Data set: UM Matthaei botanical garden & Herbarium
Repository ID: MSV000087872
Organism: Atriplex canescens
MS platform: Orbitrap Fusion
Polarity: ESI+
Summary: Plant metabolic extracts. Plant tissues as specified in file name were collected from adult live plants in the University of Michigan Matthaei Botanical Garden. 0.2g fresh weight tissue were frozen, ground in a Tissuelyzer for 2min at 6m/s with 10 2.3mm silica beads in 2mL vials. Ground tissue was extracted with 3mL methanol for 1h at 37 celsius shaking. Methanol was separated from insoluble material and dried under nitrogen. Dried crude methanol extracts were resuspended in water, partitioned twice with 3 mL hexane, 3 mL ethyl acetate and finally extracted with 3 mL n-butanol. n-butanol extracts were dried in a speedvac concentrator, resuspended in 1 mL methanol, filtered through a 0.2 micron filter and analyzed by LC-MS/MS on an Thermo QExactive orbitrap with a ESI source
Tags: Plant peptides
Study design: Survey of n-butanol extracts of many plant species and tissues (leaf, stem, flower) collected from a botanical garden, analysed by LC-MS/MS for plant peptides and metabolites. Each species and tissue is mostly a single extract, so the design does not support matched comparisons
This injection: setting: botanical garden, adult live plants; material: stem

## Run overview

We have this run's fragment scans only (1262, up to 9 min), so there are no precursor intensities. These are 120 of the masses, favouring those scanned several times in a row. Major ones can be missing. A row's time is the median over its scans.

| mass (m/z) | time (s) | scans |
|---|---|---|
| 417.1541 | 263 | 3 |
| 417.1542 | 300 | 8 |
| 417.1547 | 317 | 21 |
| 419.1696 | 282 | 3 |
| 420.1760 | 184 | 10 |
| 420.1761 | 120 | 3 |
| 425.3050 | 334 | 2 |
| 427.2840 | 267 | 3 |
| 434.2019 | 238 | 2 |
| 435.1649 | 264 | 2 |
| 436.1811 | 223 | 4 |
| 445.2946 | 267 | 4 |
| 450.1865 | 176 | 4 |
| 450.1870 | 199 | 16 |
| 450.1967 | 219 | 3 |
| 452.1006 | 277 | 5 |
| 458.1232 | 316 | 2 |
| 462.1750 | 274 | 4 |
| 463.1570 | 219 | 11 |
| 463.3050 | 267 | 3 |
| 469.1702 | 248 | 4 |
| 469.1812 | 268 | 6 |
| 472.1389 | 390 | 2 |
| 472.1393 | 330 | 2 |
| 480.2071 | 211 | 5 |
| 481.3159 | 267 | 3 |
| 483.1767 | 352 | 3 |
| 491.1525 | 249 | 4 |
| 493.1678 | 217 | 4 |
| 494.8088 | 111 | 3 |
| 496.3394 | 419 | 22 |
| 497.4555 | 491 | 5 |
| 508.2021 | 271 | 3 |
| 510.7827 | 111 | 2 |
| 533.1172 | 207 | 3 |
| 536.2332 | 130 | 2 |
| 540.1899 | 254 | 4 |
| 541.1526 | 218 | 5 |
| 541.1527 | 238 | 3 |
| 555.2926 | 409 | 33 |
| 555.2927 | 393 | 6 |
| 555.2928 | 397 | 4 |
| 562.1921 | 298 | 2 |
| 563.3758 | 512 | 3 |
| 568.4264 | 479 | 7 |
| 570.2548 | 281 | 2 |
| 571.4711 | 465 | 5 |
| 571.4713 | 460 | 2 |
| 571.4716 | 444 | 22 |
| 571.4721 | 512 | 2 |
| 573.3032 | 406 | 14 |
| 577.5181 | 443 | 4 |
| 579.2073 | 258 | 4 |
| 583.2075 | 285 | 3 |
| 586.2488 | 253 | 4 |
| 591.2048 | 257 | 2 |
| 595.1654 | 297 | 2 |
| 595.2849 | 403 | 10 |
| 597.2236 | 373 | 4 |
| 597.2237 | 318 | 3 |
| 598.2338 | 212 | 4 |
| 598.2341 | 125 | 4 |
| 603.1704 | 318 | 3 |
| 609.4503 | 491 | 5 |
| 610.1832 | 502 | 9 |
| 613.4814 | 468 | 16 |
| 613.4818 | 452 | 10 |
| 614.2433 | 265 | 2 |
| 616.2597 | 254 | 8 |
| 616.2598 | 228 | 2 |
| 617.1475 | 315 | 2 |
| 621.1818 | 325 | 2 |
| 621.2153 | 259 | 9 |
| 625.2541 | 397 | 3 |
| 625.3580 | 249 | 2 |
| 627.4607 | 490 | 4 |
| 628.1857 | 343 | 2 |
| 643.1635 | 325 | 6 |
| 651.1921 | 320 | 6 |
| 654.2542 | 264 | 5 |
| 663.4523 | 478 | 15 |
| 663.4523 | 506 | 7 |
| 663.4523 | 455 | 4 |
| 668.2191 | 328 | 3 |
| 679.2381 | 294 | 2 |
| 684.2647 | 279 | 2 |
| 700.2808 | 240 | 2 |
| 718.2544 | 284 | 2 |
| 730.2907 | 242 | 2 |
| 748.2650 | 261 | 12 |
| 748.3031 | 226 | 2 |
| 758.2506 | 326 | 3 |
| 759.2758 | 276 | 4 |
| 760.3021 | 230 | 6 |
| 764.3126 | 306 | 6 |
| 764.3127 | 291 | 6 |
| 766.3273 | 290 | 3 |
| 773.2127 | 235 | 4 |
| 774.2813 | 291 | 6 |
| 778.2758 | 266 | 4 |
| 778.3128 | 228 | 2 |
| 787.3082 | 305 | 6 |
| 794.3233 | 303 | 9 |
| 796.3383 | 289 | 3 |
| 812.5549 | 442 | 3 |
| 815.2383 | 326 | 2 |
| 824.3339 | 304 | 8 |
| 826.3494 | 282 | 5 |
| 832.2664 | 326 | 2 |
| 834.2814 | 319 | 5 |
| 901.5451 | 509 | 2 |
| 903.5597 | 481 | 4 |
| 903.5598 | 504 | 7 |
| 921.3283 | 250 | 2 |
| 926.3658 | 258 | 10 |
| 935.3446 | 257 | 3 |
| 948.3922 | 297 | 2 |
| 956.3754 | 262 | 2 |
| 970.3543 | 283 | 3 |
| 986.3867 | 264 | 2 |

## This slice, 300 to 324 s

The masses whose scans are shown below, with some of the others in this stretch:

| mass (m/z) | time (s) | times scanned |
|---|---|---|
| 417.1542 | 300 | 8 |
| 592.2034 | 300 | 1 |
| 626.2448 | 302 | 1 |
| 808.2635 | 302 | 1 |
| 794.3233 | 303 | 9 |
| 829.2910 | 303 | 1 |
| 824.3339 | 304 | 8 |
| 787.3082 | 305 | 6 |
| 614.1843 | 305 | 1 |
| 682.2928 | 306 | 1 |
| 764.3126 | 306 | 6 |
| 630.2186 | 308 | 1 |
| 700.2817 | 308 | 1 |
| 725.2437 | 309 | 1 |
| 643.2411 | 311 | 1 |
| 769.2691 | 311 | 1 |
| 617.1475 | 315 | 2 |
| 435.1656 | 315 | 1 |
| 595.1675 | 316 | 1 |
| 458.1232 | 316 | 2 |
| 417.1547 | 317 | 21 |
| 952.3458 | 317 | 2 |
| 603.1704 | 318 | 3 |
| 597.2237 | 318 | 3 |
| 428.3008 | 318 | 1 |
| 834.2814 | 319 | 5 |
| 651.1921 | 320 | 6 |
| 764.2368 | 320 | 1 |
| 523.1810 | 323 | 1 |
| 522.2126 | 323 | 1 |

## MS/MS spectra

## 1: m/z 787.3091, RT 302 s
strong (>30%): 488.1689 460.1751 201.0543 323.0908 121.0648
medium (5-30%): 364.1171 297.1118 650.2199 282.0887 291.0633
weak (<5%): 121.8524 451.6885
C42H47N2O13+; most likely C42H46N2O13 as [M+H]+. No structure assigned. (p = 0.95).
Assigned peaks:
  m/z 121.0648 C8H9O+
  m/z 201.0543 C12H9O3+
  m/z 297.1118 C18H17O4+
  m/z 323.0908 C19H15O5+
  m/z 364.1171 C21H18NO5+
  m/z 460.1751 C27H26NO6+
  m/z 488.1689 C28H26NO7+

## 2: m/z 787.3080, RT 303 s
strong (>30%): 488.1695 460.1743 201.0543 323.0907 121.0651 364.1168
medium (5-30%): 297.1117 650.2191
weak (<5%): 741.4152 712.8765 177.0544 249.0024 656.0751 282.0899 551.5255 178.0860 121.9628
C42H47N2O13+; most likely C42H46N2O13 as [M+H]+. No structure assigned. (p = 0.94). Class: Lignan glycosides.
Assigned peaks:
  m/z 121.0651 C8H9O+
  m/z 177.0544 C10H9O3+
  m/z 201.0543 C12H9O3+
  m/z 297.1117 C18H17O4+
  m/z 323.0907 C19H15O5+
  m/z 364.1168 C21H18NO5+
  m/z 460.1743 C27H26NO6+
  m/z 488.1695 C28H26NO7+

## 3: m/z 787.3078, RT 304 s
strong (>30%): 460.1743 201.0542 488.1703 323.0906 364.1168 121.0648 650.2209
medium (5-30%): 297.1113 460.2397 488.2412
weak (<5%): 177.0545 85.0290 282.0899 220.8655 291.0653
C42H47N2O13+; most likely C42H46N2O13 as [M+H]+. No structure assigned. (p = 0.95). Class: Lignan glycosides.
Assigned peaks:
  m/z 85.0290 C4H5O2+
  m/z 121.0648 C8H9O+
  m/z 177.0545 C10H9O3+
  m/z 201.0542 C12H9O3+
  m/z 297.1113 C18H17O4+
  m/z 323.0906 C19H15O5+
  m/z 364.1168 C21H18NO5+
  m/z 460.1743 C27H26NO6+
  m/z 488.1703 C28H26NO7+
  m/z 488.2412 C30H34NO5+
  m/z 650.2209 C34H36NO12+

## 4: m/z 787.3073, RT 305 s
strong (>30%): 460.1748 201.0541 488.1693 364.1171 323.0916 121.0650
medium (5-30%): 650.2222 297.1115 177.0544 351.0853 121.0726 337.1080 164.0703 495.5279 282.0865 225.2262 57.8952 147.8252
C42H47N2O13+; most likely C42H46N2O13 as [M+H]+. No structure assigned. (p = 0.94). Class: Lignan glycosides.
Assigned peaks:
  m/z 121.0650 C8H9O+
  m/z 164.0703 C9H10NO2+
  m/z 177.0544 C10H9O3+
  m/z 201.0541 C12H9O3+
  m/z 297.1115 C18H17O4+
  m/z 323.0916 C19H15O5+
  m/z 351.0853 C20H15O6+
  m/z 364.1171 C21H18NO5+
  m/z 460.1748 C27H26NO6+
  m/z 488.1693 C28H26NO7+
  m/z 650.2222 C34H36NO12+

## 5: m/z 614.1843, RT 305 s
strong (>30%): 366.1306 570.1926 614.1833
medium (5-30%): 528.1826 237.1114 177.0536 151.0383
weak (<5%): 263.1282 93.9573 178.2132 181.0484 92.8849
Ion formula probably C28H33NNaO13+. (p = 0.74).
Assigned peaks:
  m/z 151.0383 C8H7O3+
  m/z 177.0536 C10H9O3+
  m/z 237.1114 C13H17O4+
  m/z 263.1282 C15H19O4+
  m/z 366.1306 C19H21NNaO5+
  m/z 528.1826 C25H31NNaO10+
  m/z 570.1926 C27H33NNaO11+
  m/z 614.1833 C28H33NNaO13+ precursor

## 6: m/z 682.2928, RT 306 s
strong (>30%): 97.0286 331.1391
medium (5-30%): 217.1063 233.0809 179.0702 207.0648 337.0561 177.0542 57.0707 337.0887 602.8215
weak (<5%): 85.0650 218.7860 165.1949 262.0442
Ion formula probably C29H48NO17+. This scan alone may not settle the call. (p = 0.73).
Assigned peaks:
  m/z 57.0707 C4H9+
  m/z 85.0650 C5H9O+
  m/z 97.0286 C5H5O2+
  m/z 177.0542 C10H9O3+
  m/z 179.0702 C10H11O3+
  m/z 207.0648 C11H11O4+
  m/z 217.1063 C10H17O5+
  m/z 233.0809 C13H13O4+
  m/z 331.1391 C15H23O8+
  m/z 337.0561 C15H13O9+

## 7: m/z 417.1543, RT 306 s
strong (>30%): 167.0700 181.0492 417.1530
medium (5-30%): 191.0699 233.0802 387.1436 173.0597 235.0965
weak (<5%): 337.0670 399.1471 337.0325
The ion is C22H25O8+. (p = 1.00). Class: Furanoid lignans.
Assigned peaks:
  m/z 167.0700 C9H11O3+
  m/z 173.0597 C11H9O2+
  m/z 181.0492 C9H9O4+
  m/z 191.0699 C11H11O3+
  m/z 233.0802 C13H13O4+
  m/z 235.0965 C13H15O4+
  m/z 387.1436 C21H23O7+
  m/z 417.1530 C22H25O8+ precursor

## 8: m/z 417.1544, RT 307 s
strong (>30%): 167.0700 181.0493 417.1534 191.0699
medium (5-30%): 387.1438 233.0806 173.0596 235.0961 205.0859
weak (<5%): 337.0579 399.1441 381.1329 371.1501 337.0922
The ion is C22H25O8+. (p = 1.00). Class: Furanoid lignans.
Assigned peaks:
  m/z 167.0700 C9H11O3+
  m/z 173.0596 C11H9O2+
  m/z 181.0493 C9H9O4+
  m/z 191.0699 C11H11O3+
  m/z 205.0859 C12H13O3+
  m/z 233.0806 C13H13O4+
  m/z 235.0961 C13H15O4+
  m/z 387.1438 C21H23O7+
  m/z 417.1534 C22H25O8+ precursor

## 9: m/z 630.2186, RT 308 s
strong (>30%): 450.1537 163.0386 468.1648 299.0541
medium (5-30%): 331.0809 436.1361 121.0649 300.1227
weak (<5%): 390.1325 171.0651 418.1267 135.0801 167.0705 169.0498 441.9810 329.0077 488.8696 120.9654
Neutral losses: C6H10O5 to 468.1648, C6H12O6 to 450.1537. Tentative formulas, best first: C31H36NO13+ 0.57. Assuming C31H36NO13+: fragments: 468.1648 C25H26NO8+, 450.1537 C25H24NO7+, 418.1267 C24H20NO6+, 390.1325 C23H20NO5+, 331.0809 C17H15O7+, 300.1227 C17H18NO4+, 299.0541 C16H11O6+, 171.0651 C8H11O4+, 163.0386 C9H7O3+, 135.0801 C9H11O+, 121.0649 C8H9O+.

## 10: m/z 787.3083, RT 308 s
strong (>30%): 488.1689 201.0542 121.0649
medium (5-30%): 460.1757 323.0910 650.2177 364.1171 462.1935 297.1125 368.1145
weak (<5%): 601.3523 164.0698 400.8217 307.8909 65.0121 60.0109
C42H47N2O13+; most likely C42H46N2O13 as [M+H]+. No structure assigned. (p = 0.92).
Assigned peaks:
  m/z 121.0649 C8H9O+
  m/z 164.0698 C9H10NO2+
  m/z 201.0542 C12H9O3+
  m/z 297.1125 C18H17O4+
  m/z 323.0910 C19H15O5+
  m/z 364.1171 C21H18NO5+
  m/z 460.1757 C27H26NO6+
  m/z 488.1689 C28H26NO7+

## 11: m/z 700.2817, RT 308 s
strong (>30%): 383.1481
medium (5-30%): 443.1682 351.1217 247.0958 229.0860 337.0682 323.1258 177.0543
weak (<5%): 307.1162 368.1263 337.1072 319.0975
Tentative formulas, best first: C36H41F3N3O8+ 0.84. The first would be C36H40F3N3O8 as [M+H]+. Assuming C36H41F3N3O8+: assigned ions: 383.1481 C22H23O6+, 351.1217 C21H19O5+, 337.0682 C17H12F3O4+, 247.0958 C14H15O4+, 177.0543 C10H9O3+.

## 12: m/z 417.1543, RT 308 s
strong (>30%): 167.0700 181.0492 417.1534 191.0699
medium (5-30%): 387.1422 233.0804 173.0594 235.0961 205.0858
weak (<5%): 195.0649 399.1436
The ion is C22H25O8+. (p = 1.00).
Assigned peaks:
  m/z 167.0700 C9H11O3+
  m/z 173.0594 C11H9O2+
  m/z 181.0492 C9H9O4+
  m/z 191.0699 C11H11O3+
  m/z 195.0649 C10H11O4+
  m/z 205.0858 C12H13O3+
  m/z 233.0804 C13H13O4+
  m/z 235.0961 C13H15O4+
  m/z 387.1422 C21H23O7+
  m/z 417.1534 C22H25O8+ precursor

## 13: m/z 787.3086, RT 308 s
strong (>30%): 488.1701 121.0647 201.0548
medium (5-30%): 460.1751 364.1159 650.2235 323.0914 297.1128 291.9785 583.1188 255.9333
C42H47N2O13+; most likely C42H46N2O13 as [M+H]+. No structure assigned. (p = 0.93). Class: Lignan glycosides.
Assigned peaks:
  m/z 121.0647 C8H9O+
  m/z 201.0548 C12H9O3+
  m/z 297.1128 C18H17O4+
  m/z 323.0914 C19H15O5+
  m/z 364.1159 C18H20O8+•
  m/z 460.1751 C27H26NO6+
  m/z 488.1701 C28H26NO7+
  m/z 583.1188 C27H23N2O13+
  m/z 650.2235 C34H36NO12+

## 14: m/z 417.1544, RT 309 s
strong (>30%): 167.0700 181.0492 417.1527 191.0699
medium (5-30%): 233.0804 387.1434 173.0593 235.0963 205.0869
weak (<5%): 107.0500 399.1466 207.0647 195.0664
The ion is C22H25O8+. (p = 1.00). Class: Furanoid lignans.
Assigned peaks:
  m/z 107.0500 C7H7O+
  m/z 167.0700 C9H11O3+
  m/z 173.0593 C11H9O2+
  m/z 181.0492 C9H9O4+
  m/z 191.0699 C11H11O3+
  m/z 233.0804 C13H13O4+
  m/z 235.0963 C13H15O4+
  m/z 387.1434 C21H23O7+
  m/z 417.1527 C22H25O8+ precursor

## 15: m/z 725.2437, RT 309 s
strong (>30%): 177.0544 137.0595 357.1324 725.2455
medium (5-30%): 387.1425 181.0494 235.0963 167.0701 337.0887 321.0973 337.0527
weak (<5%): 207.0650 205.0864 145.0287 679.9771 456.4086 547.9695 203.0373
Ion formula probably C37H41O15+. (p = 0.65).
Assigned peaks:
  m/z 137.0595 C8H9O2+
  m/z 145.0287 C9H5O2+
  m/z 167.0701 C9H11O3+
  m/z 177.0544 C10H9O3+
  m/z 181.0494 C9H9O4+
  m/z 205.0864 C12H13O3+
  m/z 207.0650 C11H11O4+
  m/z 235.0963 C13H15O4+
  m/z 321.0973 C16H17O7+
  m/z 357.1324 C20H21O6+
  m/z 387.1425 C21H23O7+
  m/z 725.2455 C37H41O15+ precursor

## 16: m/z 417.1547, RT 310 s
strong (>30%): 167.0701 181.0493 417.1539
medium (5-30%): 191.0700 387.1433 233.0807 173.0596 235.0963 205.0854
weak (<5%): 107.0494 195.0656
The ion is C22H25O8+. (p = 1.00). Class: Furanoid lignans.
Assigned peaks:
  m/z 167.0701 C9H11O3+
  m/z 173.0596 C11H9O2+
  m/z 181.0493 C9H9O4+
  m/z 191.0700 C11H11O3+
  m/z 205.0854 C12H13O3+
  m/z 233.0807 C13H13O4+
  m/z 235.0963 C13H15O4+
  m/z 387.1433 C21H23O7+
  m/z 417.1539 C22H25O8+ precursor

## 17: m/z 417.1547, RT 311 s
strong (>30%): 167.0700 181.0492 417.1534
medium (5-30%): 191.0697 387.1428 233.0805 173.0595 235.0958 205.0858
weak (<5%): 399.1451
The ion is C22H25O8+. (p = 1.00).
Assigned peaks:
  m/z 167.0700 C9H11O3+
  m/z 173.0595 C11H9O2+
  m/z 181.0492 C9H9O4+
  m/z 191.0697 C11H11O3+
  m/z 205.0858 C12H13O3+
  m/z 233.0805 C13H13O4+
  m/z 235.0958 C13H15O4+
  m/z 387.1428 C21H23O7+
  m/z 417.1534 C22H25O8+ precursor

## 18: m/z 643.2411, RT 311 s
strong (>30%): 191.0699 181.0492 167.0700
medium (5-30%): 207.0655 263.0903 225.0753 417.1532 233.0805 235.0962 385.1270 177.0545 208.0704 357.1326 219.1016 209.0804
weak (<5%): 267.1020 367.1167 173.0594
Level 2: HDPP-syringaresinol | C33H38O13 | [M+H]+ | COc1cc(C(=O)C(CO)Oc2c(OC)cc(C3OCC4C(c5cc(OC)c(O)c(OC)c5)OCC34)cc2OC)cc(OC)c1O.
Assigned peaks:
  m/z 167.0700 C9H11O3+
  m/z 173.0594 C11H9O2+
  m/z 181.0492 C9H9O4+ (piece *C(=O)c1cc(OC)c(O)c(OC)c1)
  m/z 191.0699 C11H11O3+
  m/z 207.0655 C11H11O4+
  m/z 209.0804 C11H13O4+
  m/z 219.1016 C13H15O3+
  m/z 225.0753 C11H13O5+ (piece *C(CO)C(=O)c1cc(OC)c(O)c(OC)c1)
  m/z 233.0805 C13H13O4+
  m/z 235.0962 C13H15O4+
  m/z 263.0903 C14H15O5+
  m/z 267.1020 C17H15O3+
  m/z 357.1326 C20H21O6+
  m/z 367.1167 C21H19O6+
  m/z 385.1270 C21H21O7+
  m/z 417.1532 C22H25O8+

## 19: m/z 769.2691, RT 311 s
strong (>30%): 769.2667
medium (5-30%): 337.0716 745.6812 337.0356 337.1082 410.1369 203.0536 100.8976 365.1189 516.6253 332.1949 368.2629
Ion formula probably C37H46NaO16+. This scan alone may not settle the call.

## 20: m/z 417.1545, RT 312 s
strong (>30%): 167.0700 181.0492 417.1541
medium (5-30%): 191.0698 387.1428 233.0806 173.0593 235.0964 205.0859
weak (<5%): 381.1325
The ion is C22H25O8+. (p = 1.00). Class: Furanoid lignans.
Assigned peaks:
  m/z 167.0700 C9H11O3+
  m/z 173.0593 C11H9O2+
  m/z 181.0492 C9H9O4+
  m/z 191.0698 C11H11O3+
  m/z 205.0859 C12H13O3+
  m/z 233.0806 C13H13O4+
  m/z 235.0964 C13H15O4+
  m/z 381.1325 C22H21O6+
  m/z 387.1428 C21H23O7+
  m/z 417.1541 C22H25O8+ precursor

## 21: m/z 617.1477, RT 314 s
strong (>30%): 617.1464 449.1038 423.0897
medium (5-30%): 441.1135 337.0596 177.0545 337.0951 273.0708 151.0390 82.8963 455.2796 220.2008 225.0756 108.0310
C27H30NaO15+; most likely C27H30O15 as [M+Na]+. No structure assigned. (p = 0.91).
Assigned peaks:
  m/z 151.0390 C8H7O3+
  m/z 177.0545 C10H9O3+
  m/z 225.0756 C11H13O5+
  m/z 423.0897 C17H20NaO11+
  m/z 449.1038 C19H22NaO11+
  m/z 617.1464 C27H30NaO15+ precursor

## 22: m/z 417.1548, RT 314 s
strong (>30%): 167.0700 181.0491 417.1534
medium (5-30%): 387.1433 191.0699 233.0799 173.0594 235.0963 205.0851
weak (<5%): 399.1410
The ion is C22H25O8+. (p = 1.00). Class: Furanoid lignans.
Assigned peaks:
  m/z 167.0700 C9H11O3+
  m/z 173.0594 C11H9O2+
  m/z 181.0491 C9H9O4+
  m/z 191.0699 C11H11O3+
  m/z 205.0851 C12H13O3+
  m/z 233.0799 C13H13O4+
  m/z 235.0963 C13H15O4+
  m/z 387.1433 C21H23O7+
  m/z 417.1534 C22H25O8+ precursor

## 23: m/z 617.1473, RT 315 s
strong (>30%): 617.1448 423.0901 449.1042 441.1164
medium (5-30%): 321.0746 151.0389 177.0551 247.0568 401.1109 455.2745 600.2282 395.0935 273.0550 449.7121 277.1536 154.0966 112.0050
C27H30NaO15+; most likely C27H30O15 as [M+Na]+. No structure assigned. (p = 0.92).
Assigned peaks:
  m/z 151.0389 C8H7O3+
  m/z 177.0551 C10H9O3+
  m/z 247.0568 C11H12NaO5+
  m/z 321.0746 C19H13O5+
  m/z 395.0935 C16H20NaO10+
  m/z 423.0901 C17H20NaO11+
  m/z 441.1164 C21H22NaO9+
  m/z 449.1042 C19H22NaO11+
  m/z 617.1448 C27H30NaO15+ precursor

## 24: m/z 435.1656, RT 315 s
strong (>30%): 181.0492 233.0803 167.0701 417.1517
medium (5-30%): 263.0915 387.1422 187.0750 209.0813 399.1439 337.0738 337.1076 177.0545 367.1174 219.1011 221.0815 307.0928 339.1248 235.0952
Tentatively Ciwujiatone, COc1cc(C(=O)C2COC(c3cc(OC)c(O)c(OC)c3)C2CO)cc(OC)c1O (C22H26O9, [M+H]+). (p = 0.60). Class: Furanoid lignans.
Possible structures for C22H26O9 [M+H]+ (probability):
  Ciwujiatone, COc1cc(C(=O)C2COC(c3cc(OC)c(O)c(OC)c3)C2CO)cc(OC)c1O: 0.60
  not listed: 0.40
Assigned peaks:
  m/z 167.0701 C9H11O3+
  m/z 177.0545 C10H9O3+
  m/z 181.0492 C9H9O4+
  m/z 187.0750 C12H11O2+
  m/z 209.0813 C11H13O4+
  m/z 219.1011 C13H15O3+
  m/z 221.0815 C12H13O4+
  m/z 233.0803 C13H13O4+
  m/z 263.0915 C14H15O5+
  m/z 337.1076 C20H17O5+
  m/z 367.1174 C21H19O6+
  m/z 387.1422 C21H23O7+
  m/z 399.1439 C22H23O7+

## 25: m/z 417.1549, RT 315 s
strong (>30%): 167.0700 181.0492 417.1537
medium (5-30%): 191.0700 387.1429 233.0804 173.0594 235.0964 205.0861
Comes out with scan 24, and together they fit one molecule, C22H26O9, as [M+H]+ there and [M+H-H2O]+ here. The ion is then C22H25O8+.
Assigned peaks:
  m/z 167.0700 C9H11O3+
  m/z 173.0594 C11H9O2+
  m/z 181.0492 C9H9O4+
  m/z 191.0700 C11H11O3+
  m/z 205.0861 C12H13O3+
  m/z 233.0804 C13H13O4+
  m/z 235.0964 C13H15O4+
  m/z 387.1429 C21H23O7+
  m/z 417.1537 C22H25O8+ precursor

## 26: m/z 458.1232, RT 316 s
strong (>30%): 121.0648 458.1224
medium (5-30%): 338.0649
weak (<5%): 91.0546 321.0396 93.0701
Tentative formulas, best first: C26H20NO7+ 0.86. The first would be C26H19NO7 as [M+H]+. Assuming C26H20NO7+: assigned ions: 338.0649 C18H12NO6+, 121.0648 C8H9O+.

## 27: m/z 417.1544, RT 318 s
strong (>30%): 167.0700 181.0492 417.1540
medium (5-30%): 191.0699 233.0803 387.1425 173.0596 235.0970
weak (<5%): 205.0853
Appears at about the same time as scan 24, and together they fit one molecule, C22H26O9, as [M+H]+ there and [M+H-H2O]+ here. The ion is then C22H25O8+.
Assigned peaks:
  m/z 167.0700 C9H11O3+
  m/z 173.0596 C11H9O2+
  m/z 181.0492 C9H9O4+
  m/z 191.0699 C11H11O3+
  m/z 205.0853 C12H13O3+
  m/z 233.0803 C13H13O4+
  m/z 235.0970 C13H15O4+
  m/z 387.1425 C21H23O7+
  m/z 417.1540 C22H25O8+ precursor

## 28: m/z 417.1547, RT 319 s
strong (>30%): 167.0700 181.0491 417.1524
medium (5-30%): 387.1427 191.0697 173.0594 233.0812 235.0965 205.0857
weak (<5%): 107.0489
Appears at about the same time as scan 24, and the two masses fit one molecule, C22H26O9, as [M+H]+ there and [M+H-H2O]+ here. So this ion is probably C22H25O8+.
Assigned peaks:
  m/z 167.0700 C9H11O3+
  m/z 173.0594 C11H9O2+
  m/z 181.0491 C9H9O4+
  m/z 191.0697 C11H11O3+
  m/z 205.0857 C12H13O3+
  m/z 233.0812 C13H13O4+
  m/z 235.0965 C13H15O4+
  m/z 387.1427 C21H23O7+
  m/z 417.1524 C22H25O8+ precursor

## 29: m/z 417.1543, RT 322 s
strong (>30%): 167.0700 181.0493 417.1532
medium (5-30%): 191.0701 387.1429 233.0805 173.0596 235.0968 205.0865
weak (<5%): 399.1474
Elutes with scan 24, and together they fit one molecule, C22H26O9, as [M+H]+ there and [M+H-H2O]+ here. That would make the ion C22H25O8+.
Assigned peaks:
  m/z 167.0700 C9H11O3+
  m/z 173.0596 C11H9O2+
  m/z 181.0493 C9H9O4+
  m/z 191.0701 C11H11O3+
  m/z 205.0865 C12H13O3+
  m/z 233.0805 C13H13O4+
  m/z 235.0968 C13H15O4+
  m/z 387.1429 C21H23O7+
  m/z 417.1532 C22H25O8+ precursor

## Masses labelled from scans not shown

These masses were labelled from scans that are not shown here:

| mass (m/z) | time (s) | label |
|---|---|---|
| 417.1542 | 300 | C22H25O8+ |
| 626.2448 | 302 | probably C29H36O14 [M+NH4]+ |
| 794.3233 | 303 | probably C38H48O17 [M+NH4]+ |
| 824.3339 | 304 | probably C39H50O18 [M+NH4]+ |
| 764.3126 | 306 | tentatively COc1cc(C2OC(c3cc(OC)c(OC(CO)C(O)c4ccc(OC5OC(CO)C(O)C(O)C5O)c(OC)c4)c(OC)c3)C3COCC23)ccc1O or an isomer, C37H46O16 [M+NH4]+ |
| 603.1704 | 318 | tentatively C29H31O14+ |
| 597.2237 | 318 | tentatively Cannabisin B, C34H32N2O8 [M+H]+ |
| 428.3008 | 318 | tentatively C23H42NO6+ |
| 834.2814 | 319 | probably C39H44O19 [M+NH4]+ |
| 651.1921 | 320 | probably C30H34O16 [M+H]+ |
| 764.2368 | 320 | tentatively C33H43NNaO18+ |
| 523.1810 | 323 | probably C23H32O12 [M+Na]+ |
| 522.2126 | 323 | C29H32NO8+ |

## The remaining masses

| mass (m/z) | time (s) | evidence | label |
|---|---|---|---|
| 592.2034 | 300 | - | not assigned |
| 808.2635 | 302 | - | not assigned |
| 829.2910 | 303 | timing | probably [M+Na]+ of the molecule that gives 824.3339 (C39H50O18) |
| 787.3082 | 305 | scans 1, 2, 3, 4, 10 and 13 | probably C42H46N2O13 [M+H]+ |
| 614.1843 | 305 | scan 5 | tentatively C28H33NNaO13+ |
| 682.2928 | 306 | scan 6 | tentatively C29H48NO17+ |
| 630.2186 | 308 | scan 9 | not assigned |
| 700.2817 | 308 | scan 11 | not assigned |
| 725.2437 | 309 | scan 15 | tentatively C37H41O15+ |
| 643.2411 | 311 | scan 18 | putatively HDPP-syringaresinol, C33H38O13 [M+H]+ |
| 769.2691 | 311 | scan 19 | tentatively C37H46NaO16+ |
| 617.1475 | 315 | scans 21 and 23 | probably C27H30O15 [M+Na]+ |
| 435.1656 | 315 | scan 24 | tentatively Ciwujiatone, C22H26O9 [M+H]+ |
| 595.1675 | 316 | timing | probably [M+H]+ of the molecule that gives 617.1475 (C27H30O15) |
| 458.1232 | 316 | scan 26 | not assigned |
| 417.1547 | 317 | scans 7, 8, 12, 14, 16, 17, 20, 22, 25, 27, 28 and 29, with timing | probably [M+H-H2O]+ of the molecule that gives 435.1656 (tentatively Ciwujiatone) |
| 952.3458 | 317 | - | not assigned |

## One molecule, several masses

- At 304 s, 2 masses probably come from one molecule, C39H50O18: 824.3339 [M+NH4]+ and 829.2910 [M+Na]+.
- At 315 s, 2 masses probably come from one molecule, C27H30O15: 617.1475 [M+Na]+ and 595.1675 [M+H]+.
- At 315 s, 2 masses probably come from one molecule, tentatively Ciwujiatone (C22H26O9): 435.1656 [M+H]+ and 417.1547 [M+H-H2O]+.